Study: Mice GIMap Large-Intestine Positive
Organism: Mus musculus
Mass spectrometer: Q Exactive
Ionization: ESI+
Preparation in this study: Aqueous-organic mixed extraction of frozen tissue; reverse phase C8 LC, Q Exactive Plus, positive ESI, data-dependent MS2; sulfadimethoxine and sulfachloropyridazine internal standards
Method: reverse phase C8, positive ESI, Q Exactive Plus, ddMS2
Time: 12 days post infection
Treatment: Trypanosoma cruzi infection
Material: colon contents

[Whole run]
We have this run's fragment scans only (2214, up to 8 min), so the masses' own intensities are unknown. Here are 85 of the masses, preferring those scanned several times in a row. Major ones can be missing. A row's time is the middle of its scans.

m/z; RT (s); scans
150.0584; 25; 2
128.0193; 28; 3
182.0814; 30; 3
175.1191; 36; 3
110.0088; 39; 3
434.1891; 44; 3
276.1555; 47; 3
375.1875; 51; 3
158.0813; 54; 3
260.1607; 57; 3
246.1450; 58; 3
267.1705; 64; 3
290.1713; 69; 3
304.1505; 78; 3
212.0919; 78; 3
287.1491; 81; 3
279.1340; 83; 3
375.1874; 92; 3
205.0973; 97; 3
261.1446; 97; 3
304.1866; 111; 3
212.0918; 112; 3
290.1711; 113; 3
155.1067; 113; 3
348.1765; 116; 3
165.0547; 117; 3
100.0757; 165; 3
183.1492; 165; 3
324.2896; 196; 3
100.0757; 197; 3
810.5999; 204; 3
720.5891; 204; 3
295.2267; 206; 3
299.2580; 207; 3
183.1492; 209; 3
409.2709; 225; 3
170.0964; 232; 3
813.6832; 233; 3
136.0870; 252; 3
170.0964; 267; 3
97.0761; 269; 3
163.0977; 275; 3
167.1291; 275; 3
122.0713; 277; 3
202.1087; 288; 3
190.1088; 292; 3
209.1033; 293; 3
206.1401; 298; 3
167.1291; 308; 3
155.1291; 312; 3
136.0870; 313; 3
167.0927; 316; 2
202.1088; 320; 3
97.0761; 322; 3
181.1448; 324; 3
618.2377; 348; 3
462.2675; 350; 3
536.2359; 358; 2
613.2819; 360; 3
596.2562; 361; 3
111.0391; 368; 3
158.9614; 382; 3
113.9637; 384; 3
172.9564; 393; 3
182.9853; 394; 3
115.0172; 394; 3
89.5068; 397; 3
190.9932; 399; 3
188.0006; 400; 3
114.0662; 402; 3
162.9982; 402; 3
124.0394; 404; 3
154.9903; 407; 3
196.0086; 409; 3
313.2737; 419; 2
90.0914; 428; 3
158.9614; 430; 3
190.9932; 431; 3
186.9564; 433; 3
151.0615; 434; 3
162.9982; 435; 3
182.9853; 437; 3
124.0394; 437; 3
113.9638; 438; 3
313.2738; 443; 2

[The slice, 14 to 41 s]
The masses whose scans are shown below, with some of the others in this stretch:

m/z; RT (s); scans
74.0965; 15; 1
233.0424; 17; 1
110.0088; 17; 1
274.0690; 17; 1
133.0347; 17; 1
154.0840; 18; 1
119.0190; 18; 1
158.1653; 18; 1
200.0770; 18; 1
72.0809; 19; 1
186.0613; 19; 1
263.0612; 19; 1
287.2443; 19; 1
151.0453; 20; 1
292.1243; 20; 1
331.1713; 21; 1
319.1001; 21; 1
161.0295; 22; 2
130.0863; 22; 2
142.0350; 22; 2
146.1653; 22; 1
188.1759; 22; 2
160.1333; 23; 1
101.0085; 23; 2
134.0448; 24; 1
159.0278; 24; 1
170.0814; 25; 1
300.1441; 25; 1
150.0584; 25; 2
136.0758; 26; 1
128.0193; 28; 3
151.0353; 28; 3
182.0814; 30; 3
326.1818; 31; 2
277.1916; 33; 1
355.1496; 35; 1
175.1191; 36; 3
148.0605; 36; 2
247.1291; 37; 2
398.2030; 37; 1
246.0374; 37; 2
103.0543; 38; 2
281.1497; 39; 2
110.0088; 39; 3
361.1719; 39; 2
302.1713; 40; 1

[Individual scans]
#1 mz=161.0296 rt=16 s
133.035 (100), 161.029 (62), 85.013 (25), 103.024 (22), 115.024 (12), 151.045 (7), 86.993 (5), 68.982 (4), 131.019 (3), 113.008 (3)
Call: Reads as magnesium adduct ion (MgC4H9O5+). (p = 0.59)

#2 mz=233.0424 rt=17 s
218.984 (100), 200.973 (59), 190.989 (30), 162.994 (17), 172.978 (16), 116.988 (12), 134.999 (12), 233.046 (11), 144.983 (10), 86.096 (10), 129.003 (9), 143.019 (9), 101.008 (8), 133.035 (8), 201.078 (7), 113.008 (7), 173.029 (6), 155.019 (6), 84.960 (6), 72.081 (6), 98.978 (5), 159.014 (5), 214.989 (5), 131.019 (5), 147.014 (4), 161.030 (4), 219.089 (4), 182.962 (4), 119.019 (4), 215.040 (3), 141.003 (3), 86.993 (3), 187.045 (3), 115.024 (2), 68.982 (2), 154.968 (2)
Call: Best ion formula, uncertain: C7H14KO6+. This ion alone may not settle the call. Much of the strong signal is not assigned to this ion.

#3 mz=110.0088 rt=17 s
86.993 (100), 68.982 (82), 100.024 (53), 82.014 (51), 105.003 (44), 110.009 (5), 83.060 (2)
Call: Reads as magnesium adduct ion (MgC3H4NO2+). (p = 0.97)

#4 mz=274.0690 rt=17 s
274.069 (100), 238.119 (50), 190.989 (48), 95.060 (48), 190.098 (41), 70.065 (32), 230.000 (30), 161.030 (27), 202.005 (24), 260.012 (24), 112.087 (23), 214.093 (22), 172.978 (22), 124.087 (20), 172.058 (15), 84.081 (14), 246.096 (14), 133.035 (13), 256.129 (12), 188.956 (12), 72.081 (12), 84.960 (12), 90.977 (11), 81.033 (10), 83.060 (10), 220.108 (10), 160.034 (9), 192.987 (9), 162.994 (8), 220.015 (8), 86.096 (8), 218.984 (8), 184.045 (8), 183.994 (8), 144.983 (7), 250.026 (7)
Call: Small ions: 124.087 C6H10N3+, 112.087 C5H10N3+, 95.060 C5H7N2+, 84.081 C5H10N+, 70.065 C4H8N+.

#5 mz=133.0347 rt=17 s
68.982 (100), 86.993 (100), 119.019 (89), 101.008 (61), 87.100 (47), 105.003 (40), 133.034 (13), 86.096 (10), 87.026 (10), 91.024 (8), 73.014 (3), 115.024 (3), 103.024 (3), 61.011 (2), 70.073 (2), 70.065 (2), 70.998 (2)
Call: Reads as magnesium adduct ion (MgC3H9O4+). (p = 0.97)

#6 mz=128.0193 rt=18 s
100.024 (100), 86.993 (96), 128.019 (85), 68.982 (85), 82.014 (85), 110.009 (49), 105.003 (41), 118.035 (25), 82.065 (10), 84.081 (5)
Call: Reads as magnesium adduct ion (MgC3H6NO3+). (p = 0.69)

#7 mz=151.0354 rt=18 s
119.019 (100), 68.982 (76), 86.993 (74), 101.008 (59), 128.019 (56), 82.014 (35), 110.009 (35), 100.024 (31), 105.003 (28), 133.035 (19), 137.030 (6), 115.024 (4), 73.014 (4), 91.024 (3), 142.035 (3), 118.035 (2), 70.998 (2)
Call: Reads as magnesium adduct ion (MgC5H7N2O2+). (p = 0.51)

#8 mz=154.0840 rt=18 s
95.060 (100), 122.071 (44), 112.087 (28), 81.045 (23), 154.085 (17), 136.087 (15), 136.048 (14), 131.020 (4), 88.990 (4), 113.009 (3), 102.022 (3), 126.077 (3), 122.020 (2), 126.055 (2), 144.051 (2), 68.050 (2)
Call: Best ion formula, uncertain: C6H13NNaO2+. This ion alone may not settle the call.

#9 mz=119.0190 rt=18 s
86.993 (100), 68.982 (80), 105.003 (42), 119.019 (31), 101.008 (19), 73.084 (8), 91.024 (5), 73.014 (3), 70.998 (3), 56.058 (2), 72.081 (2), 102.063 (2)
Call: Reads as magnesium adduct ion (MgC2H7O4+). (p = 0.95)

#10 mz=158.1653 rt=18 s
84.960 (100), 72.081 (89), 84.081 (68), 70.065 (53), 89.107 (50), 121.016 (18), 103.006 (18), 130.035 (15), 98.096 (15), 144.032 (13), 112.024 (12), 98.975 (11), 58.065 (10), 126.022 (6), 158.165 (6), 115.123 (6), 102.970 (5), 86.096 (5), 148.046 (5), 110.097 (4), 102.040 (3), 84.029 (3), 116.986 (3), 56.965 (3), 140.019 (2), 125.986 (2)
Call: C8H20N3+; most likely C8H19N3 as [M+H]+. No structure assigned. (p = 0.78).
Ranked candidates for C8H19N3 [M+H]+: 0.12 NCC=CCNCCCCN (in silico); 0.04 N'-[3-(aziridin-1-yl)propyl]propane-1,3-diamine, NCCCNCCCN1CC1; 0.84 not listed

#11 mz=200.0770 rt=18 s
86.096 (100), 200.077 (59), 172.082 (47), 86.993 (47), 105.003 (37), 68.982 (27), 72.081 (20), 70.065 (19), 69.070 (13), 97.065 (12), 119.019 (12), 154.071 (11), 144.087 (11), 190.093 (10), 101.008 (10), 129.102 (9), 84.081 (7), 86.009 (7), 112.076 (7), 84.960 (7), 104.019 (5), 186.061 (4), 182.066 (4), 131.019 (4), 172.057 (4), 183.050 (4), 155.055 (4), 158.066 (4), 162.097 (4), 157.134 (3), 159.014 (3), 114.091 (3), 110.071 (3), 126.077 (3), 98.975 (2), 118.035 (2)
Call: Losses from the precursor: CO to 172.082, CH2O2 to 154.071. Small ions: 129.102 C6H13N2O+.

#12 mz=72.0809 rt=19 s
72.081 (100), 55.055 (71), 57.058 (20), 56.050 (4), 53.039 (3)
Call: Losses from the precursor: NH3 to 55.055. Ion formula C4H10N+; adduct and structure open. May be an in-source fragment. (p = 1.00)

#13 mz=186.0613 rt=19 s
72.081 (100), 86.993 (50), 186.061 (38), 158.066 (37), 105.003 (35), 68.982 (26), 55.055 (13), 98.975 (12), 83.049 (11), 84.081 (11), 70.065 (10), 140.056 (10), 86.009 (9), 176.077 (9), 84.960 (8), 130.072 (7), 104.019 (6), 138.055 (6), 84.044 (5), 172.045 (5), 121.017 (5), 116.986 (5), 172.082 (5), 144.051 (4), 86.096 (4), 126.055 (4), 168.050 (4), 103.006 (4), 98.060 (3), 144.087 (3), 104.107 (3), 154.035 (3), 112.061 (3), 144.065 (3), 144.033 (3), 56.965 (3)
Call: Losses from the precursor: CO to 158.066, CH2O2 to 140.056.

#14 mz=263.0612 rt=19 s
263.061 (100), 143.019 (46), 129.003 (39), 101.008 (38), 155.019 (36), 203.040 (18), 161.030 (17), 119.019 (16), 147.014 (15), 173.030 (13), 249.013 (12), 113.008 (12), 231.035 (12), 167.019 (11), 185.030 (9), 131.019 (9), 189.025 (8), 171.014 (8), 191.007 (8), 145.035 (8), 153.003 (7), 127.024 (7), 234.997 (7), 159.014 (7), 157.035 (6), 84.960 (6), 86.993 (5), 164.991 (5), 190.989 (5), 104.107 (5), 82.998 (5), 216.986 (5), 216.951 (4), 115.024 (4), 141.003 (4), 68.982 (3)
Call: Losses from the precursor: CH4O to 231.035, C2H4O2 to 203.040, C5H8O4 to 131.019, C6H10O5 to 101.008.

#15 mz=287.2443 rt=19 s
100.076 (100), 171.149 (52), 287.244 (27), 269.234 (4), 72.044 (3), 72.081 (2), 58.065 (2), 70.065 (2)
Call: Assigned ions: 171.149 C9H19N2O+, 100.076 C5H10NO+. Likely N1,N12-Diacetylspermine, CC(=O)NCCCNCCCCNCCCNC(C)=O (C14H30N4O2, [M+H]+). (p = 0.72).
Ranked candidates for C14H30N4O2 [M+H]+: 0.72 N1,N12-Diacetylspermine, CC(=O)NCCCNCCCCNCCCNC(C)=O; 0.28 not listed

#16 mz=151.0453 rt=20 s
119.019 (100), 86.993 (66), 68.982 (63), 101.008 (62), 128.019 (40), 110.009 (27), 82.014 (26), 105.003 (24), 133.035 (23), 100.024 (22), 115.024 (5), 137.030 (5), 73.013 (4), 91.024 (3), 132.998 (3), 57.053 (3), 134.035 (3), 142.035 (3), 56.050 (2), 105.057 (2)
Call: Losses from the precursor: H2O to 133.035, CH4O to 119.019, C2H6O to 105.003.

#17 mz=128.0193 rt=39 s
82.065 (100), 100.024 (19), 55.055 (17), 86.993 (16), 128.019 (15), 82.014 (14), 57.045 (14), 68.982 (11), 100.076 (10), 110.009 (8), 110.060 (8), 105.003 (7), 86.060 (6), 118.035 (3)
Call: Reads as magnesium adduct ion (MgC3H6NO3+). This scan alone may not settle the call. (p = 0.85)

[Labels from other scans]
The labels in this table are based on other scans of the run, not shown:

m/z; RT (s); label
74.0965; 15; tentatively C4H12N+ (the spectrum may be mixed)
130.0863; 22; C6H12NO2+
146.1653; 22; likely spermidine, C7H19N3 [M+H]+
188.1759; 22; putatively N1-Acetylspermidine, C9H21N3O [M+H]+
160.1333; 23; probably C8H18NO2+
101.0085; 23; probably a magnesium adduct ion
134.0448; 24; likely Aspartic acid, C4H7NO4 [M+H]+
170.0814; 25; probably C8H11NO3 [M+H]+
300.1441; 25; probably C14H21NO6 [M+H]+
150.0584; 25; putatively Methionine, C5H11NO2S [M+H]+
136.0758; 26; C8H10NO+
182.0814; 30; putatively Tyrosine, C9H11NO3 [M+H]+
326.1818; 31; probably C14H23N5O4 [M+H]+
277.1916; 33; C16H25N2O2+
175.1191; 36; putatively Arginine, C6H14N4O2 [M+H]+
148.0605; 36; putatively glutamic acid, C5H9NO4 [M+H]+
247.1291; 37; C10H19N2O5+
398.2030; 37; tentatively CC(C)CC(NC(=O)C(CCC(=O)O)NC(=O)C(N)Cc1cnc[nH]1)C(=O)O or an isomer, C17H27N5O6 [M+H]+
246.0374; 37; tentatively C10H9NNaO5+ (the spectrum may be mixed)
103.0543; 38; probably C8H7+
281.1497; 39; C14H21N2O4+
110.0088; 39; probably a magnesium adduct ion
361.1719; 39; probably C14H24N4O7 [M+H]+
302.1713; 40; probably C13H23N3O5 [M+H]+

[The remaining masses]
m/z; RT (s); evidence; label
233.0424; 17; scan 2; tentatively C7H14KO6+ (the spectrum may be mixed)
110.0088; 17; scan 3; probably a magnesium adduct ion
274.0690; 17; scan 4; unlabelled
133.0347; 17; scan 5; probably a magnesium adduct ion
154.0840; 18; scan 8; tentatively C6H13NNaO2+
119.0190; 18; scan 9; probably a magnesium adduct ion
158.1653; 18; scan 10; probably C8H19N3 [M+H]+
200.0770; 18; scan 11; unlabelled
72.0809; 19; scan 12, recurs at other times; C4H10N+ (perhaps background, or a peak's tail)
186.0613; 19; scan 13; unlabelled
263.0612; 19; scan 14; unlabelled
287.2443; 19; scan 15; likely N1,N12-Diacetylspermine, C14H30N4O2 [M+H]+
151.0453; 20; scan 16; unlabelled
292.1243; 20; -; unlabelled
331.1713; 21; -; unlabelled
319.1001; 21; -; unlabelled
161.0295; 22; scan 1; probably a magnesium adduct ion
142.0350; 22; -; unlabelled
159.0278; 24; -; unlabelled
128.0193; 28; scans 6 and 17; probably a magnesium adduct ion
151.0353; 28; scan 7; probably a magnesium adduct ion
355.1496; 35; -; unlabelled